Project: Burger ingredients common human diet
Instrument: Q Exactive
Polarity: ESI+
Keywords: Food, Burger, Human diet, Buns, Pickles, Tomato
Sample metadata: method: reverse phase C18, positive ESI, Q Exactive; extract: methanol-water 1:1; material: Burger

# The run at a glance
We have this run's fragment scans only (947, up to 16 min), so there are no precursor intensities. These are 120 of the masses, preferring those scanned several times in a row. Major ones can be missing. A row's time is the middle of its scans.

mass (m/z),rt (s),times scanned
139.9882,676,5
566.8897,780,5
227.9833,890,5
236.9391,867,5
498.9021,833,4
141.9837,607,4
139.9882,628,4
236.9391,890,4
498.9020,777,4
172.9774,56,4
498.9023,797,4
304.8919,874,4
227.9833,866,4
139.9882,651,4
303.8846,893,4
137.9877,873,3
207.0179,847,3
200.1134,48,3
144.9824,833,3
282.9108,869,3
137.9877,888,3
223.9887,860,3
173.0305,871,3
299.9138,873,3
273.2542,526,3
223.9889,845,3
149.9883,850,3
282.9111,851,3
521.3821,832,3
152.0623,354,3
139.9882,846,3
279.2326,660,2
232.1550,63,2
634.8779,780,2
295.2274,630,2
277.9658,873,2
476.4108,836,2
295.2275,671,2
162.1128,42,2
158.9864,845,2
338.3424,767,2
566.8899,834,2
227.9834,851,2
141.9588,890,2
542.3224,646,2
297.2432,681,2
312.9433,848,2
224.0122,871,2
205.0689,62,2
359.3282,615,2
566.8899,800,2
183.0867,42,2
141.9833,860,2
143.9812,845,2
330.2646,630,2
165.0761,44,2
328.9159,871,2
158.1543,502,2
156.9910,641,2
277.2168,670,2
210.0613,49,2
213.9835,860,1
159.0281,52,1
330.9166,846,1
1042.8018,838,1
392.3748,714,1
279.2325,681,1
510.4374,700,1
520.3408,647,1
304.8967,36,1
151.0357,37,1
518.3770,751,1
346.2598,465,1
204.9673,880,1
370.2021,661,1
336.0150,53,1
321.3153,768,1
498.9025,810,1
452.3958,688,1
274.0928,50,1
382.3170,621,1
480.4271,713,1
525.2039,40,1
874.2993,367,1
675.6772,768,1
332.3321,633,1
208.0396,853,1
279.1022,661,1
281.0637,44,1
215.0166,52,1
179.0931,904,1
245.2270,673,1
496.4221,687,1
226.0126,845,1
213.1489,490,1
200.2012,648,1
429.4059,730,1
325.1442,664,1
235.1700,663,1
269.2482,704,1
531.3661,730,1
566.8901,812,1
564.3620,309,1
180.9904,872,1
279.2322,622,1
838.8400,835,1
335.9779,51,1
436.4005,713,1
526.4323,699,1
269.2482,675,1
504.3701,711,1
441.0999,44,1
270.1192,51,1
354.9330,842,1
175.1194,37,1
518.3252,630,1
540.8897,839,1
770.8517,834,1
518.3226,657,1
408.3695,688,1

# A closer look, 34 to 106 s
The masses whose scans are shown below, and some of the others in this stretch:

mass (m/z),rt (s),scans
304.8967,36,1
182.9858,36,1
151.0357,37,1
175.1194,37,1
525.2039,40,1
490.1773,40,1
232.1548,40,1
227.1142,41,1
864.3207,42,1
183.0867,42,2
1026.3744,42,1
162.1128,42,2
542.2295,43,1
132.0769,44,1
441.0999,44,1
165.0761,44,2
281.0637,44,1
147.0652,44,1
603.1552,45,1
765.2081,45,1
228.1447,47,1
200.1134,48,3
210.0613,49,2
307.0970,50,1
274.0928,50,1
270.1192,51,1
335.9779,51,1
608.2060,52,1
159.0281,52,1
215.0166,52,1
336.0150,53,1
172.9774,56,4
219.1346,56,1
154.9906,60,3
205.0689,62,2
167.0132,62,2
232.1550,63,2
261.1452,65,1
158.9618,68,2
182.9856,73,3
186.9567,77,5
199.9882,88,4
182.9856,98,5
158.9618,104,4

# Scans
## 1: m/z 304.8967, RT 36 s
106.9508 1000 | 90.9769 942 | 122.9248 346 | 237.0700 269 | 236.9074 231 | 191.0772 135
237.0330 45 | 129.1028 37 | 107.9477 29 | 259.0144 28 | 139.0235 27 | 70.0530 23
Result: Likely inorganic or metal-containing ion. Estimated probability 0.80.

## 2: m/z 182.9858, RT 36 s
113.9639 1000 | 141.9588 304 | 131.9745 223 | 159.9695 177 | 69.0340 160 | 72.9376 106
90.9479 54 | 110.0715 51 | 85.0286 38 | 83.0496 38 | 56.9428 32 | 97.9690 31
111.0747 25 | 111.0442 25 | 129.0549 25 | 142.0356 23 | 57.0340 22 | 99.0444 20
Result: Likely inorganic or metal-containing ion. Estimated probability 0.80.

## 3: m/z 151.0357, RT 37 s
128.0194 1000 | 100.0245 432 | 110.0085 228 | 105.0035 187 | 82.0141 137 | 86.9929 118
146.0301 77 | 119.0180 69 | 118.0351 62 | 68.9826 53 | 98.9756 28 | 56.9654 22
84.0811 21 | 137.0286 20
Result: Likely magnesium adduct ion: MgC5H7N2O2+. Estimated probability 0.79.

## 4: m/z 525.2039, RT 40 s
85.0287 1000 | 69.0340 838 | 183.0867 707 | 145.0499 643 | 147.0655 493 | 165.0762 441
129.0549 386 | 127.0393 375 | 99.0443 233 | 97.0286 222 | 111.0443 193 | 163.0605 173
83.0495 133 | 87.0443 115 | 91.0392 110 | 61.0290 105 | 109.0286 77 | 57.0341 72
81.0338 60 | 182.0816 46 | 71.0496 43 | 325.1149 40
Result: C18H37O17+; most likely C18H36O17 as [M+H]+. No structure assigned. Estimated probability 0.89. Likely class: Fatty Acyls.
Peaks:
  57.0341 C3H5O+
  61.0290 C2H5O2+
  69.0340 C4H5O+
  71.0496 C4H7O+
  81.0338 C5H5O+
  83.0495 C5H7O+
  85.0287 C4H5O2+
  87.0443 C4H7O2+
  91.0392 C3H7O3+
  97.0286 C5H5O2+
  99.0443 C5H7O2+
  109.0286 C6H5O2+
  111.0443 C6H7O2+
  127.0393 C6H7O3+
  129.0549 C6H9O3+
  145.0499 C6H9O4+
  147.0655 C6H11O4+
  163.0605 C6H11O5+
  165.0762 C6H13O5+
  183.0867 C6H15O6+

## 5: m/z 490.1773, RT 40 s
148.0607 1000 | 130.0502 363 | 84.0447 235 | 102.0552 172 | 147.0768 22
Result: Likely magnesium adduct ion: MgC17H30N4O11+. Estimated probability 0.56.

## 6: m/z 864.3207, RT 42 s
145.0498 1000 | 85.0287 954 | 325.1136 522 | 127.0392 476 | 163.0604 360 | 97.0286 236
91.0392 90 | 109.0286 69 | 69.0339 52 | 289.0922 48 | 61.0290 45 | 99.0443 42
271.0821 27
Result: No formula scored well. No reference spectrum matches.

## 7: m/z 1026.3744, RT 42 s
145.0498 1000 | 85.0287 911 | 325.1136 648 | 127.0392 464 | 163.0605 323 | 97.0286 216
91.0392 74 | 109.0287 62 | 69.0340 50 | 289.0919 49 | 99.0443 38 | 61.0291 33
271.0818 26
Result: No formula scored well. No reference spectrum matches.

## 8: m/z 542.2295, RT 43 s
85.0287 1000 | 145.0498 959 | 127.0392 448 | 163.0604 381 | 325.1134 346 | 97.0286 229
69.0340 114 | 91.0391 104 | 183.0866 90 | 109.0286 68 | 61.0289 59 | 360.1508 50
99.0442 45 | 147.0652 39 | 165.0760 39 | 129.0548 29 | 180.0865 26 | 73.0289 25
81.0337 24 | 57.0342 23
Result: Appears at about the same time as scan 4, and together they fit one molecule, C18H36O17, as [M+H]+ there and [M+NH4]+ here. The ion is then C18H40NO17+.
Peaks:
  61.0289 C2H5O2+
  69.0340 C4H5O+
  85.0287 C4H5O2+
  91.0391 C3H7O3+
  97.0286 C5H5O2+
  99.0442 C5H7O2+
  109.0286 C6H5O2+
  127.0392 C6H7O3+
  145.0498 C6H9O4+
  163.0604 C6H11O5+
  183.0866 C6H15O6+
  360.1508 C12H26NO11+

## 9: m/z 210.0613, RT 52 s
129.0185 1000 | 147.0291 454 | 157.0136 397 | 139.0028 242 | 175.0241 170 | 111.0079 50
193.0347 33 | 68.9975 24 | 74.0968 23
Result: [M+NH4]+ of Citric acid (C6H8O7); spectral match. O=C(O)CC(O)(CC(=O)O)C(=O)O. Belongs to Organic acids and derivatives / Carboxylic acids and derivatives.
Peaks:
  68.9975 C3HO2+
  111.0079 C5H3O3+
  129.0185 C5H5O4+
  147.0291 C5H7O5+ (loss of CH5NO2)
  157.0136 C6H5O5+ (loss of 2 H2O + NH3)
  175.0241 C6H7O6+ (loss of H2O + NH3)
  193.0347 C6H9O7+ (loss of NH3)

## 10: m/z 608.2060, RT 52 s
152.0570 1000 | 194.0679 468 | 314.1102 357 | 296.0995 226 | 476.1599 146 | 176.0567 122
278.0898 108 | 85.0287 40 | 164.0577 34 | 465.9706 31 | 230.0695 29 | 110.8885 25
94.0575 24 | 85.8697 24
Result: C22H34N5O15+; most likely C22H33N5O15 as [M+H]+. No structure assigned. Estimated probability 0.82.
Peaks:
  152.0570 C5H6N5O+
  176.0567 C7H6N5O+
  194.0679 C7H8N5O2+
  278.0898 C11H12N5O4+
  296.0995 C11H14N5O5+
  314.1102 C11H16N5O6+

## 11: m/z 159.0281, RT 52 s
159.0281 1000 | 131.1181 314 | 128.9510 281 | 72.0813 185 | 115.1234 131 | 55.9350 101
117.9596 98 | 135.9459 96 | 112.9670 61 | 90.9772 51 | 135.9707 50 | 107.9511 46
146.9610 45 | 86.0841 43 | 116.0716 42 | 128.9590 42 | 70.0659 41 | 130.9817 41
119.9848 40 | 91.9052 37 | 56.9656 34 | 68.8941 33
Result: Likely inorganic or metal-containing ion. Estimated probability 0.65.

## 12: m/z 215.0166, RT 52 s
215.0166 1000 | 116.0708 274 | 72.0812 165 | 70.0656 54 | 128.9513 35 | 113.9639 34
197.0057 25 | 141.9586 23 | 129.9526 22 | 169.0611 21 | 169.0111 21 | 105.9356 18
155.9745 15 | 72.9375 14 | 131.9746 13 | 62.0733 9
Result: Elutes with scan 9, and the two masses fit one molecule, C6H8O7, as [M+NH4]+ there and [M+Na]+ here. Going by this scan only: Likely inorganic or metal-containing ion. This scan alone may not settle the call. Estimated probability 0.78.

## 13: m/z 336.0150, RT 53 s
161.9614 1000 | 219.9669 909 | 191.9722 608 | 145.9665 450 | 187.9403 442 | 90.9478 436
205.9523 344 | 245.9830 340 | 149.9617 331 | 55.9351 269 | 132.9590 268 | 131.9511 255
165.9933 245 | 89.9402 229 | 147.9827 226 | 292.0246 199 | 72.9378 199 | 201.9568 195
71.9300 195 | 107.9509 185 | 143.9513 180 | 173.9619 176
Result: Likely inorganic or metal-containing ion. Estimated probability 0.80.

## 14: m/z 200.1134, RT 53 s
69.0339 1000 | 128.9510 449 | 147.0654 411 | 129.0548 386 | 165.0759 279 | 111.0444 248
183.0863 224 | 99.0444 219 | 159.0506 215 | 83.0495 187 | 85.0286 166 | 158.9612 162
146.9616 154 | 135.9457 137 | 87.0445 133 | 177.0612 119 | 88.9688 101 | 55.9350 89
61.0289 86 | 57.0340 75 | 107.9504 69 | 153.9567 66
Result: Tentatively Mannitol, OCC(O)C(O)C(O)C(O)CO or a related isomer (C6H14O6, [M+NH4]+). Estimated probability 0.62. Likely class: Organooxygen compounds.
Peaks:
  57.0340 C3H5O+
  61.0289 C2H5O2+
  69.0339 C4H5O+
  83.0495 C5H7O+
  85.0286 C4H5O2+
  87.0445 C4H7O2+
  99.0444 C5H7O2+
  111.0444 C6H7O2+
  129.0548 C6H9O3+
  147.0654 C6H11O4+ (loss of 2 H2O + NH3)
  165.0759 C6H13O5+ (loss of H2O + NH3)
  183.0863 C6H15O6+ (loss of NH3)

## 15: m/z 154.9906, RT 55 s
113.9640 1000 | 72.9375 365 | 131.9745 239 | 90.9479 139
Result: Likely inorganic or metal-containing ion. Estimated probability 0.80.

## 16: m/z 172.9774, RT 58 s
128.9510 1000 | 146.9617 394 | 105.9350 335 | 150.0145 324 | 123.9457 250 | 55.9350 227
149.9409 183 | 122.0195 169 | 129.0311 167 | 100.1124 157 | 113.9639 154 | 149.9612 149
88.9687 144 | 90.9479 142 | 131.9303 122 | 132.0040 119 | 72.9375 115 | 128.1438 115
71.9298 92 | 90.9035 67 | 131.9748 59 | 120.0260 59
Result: Likely inorganic or metal-containing ion. Estimated probability 0.80.

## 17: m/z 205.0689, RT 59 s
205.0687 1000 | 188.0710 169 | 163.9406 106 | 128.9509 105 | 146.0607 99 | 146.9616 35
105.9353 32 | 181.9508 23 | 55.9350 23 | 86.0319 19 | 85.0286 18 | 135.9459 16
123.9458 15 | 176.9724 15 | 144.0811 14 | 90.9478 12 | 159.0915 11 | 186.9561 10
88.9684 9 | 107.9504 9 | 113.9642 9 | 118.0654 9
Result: Ion formula probably C6H14NaO6+.

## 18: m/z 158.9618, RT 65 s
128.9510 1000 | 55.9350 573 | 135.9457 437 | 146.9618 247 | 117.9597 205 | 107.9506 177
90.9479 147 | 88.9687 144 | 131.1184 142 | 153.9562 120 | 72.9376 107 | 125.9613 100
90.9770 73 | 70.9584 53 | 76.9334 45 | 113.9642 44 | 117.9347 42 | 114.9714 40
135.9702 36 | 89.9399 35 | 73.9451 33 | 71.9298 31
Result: Likely salt cluster ion. Estimated probability 0.80.

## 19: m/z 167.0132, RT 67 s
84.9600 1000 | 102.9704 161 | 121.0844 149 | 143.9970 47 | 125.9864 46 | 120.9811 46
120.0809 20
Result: Likely inorganic or metal-containing ion. Estimated probability 0.80.

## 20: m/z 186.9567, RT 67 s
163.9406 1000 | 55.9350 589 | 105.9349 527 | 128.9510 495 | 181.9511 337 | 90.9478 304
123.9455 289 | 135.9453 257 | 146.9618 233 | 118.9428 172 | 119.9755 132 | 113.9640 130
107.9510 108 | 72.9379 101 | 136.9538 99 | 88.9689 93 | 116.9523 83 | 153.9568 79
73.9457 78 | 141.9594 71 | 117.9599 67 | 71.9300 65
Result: Likely inorganic or metal-containing ion. Estimated probability 0.80.

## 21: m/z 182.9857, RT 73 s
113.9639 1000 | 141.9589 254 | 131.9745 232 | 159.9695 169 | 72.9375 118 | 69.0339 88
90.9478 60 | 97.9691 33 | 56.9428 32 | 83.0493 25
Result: Likely inorganic or metal-containing ion. Estimated probability 0.80.

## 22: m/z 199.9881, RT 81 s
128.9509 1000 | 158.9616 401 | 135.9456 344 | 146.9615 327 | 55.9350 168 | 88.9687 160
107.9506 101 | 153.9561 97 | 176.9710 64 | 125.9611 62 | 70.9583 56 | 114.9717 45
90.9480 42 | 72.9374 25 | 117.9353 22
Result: Likely inorganic or metal-containing ion. Estimated probability 0.80.

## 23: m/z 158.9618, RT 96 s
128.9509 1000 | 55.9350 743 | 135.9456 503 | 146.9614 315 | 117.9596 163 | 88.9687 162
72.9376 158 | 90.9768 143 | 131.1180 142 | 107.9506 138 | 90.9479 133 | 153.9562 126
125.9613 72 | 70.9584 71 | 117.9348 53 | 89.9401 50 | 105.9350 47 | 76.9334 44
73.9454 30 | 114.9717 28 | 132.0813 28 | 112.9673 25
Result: Likely salt cluster ion. Estimated probability 0.80.

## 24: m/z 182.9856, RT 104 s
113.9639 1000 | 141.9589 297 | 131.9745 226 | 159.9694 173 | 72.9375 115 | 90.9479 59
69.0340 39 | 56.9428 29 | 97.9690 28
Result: Likely inorganic or metal-containing ion. Estimated probability 0.80.

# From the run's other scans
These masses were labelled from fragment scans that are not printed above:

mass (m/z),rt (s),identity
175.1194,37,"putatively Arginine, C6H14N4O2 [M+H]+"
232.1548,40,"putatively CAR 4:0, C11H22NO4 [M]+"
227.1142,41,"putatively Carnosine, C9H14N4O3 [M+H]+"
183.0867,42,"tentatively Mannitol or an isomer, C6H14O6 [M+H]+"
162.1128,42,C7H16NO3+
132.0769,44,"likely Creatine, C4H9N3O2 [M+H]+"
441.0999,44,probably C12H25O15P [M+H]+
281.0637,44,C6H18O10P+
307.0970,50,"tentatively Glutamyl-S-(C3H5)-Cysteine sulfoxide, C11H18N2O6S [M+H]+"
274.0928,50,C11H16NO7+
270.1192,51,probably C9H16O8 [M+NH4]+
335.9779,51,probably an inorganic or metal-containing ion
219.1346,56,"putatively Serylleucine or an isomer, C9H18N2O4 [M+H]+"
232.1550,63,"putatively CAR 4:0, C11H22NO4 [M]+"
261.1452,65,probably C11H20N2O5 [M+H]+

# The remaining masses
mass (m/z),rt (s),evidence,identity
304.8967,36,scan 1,probably an inorganic or metal-containing ion
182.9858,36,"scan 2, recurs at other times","probably an inorganic or metal-containing ion (perhaps background, or a peak's tail)"
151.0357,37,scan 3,probably a magnesium adduct ion
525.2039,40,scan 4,probably C18H36O17 [M+H]+
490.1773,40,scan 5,probably a magnesium adduct ion
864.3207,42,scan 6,no label
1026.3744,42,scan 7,no label
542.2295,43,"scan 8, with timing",probably [M+NH4]+ of the molecule that gives 525.2039 (C18H36O17)
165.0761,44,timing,probably [M+H-H2O]+ of the molecule that gives 200.1134 (tentatively Mannitol or an isomer)
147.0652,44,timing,probably [M+H-2H2O]+ of the molecule that gives 200.1134 (tentatively Mannitol or an isomer)
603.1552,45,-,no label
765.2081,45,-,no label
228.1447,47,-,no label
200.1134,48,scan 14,"tentatively Mannitol or an isomer, C6H14O6 [M+NH4]+"
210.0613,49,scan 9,"putatively Citric acid, C6H8O7 [M+NH4]+"
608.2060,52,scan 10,probably C22H33N5O15 [M+H]+
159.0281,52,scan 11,probably an inorganic or metal-containing ion
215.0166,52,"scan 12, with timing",probably [M+Na]+ of the molecule that gives 210.0613 (putatively Citric acid)
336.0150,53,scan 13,probably an inorganic or metal-containing ion
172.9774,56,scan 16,probably an inorganic or metal-containing ion
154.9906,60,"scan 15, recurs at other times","probably an inorganic or metal-containing ion (perhaps background, or a peak's tail)"
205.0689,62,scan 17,tentatively C6H14NaO6+
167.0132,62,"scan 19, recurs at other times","probably an inorganic or metal-containing ion (perhaps background, or a peak's tail)"
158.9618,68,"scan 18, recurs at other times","probably a salt cluster ion (perhaps background, or a peak's tail)"
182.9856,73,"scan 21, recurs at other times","probably an inorganic or metal-containing ion (perhaps background, or a peak's tail)"
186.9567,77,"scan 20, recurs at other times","probably an inorganic or metal-containing ion (perhaps background, or a peak's tail)"
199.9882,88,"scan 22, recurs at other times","probably an inorganic or metal-containing ion (perhaps background, or a peak's tail)"
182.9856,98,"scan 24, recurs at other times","probably an inorganic or metal-containing ion (perhaps background, or a peak's tail)"
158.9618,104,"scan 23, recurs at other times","probably a salt cluster ion (perhaps background, or a peak's tail)"

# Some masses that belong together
- At 40 s, 2 masses probably come from one molecule, C18H36O17: 525.2039 [M+H]+ and 542.2295 [M+NH4]+.
- At 48 s, 3 masses probably come from one molecule, tentatively Mannitol or an isomer (C6H14O6): 200.1134 [M+NH4]+, 165.0761 [M+H-H2O]+ and 147.0652 [M+H-2H2O]+.
- At 49 s, 2 masses probably come from one molecule, putatively Citric acid (C6H8O7): 210.0613 [M+NH4]+ and 215.0166 [M+Na]+.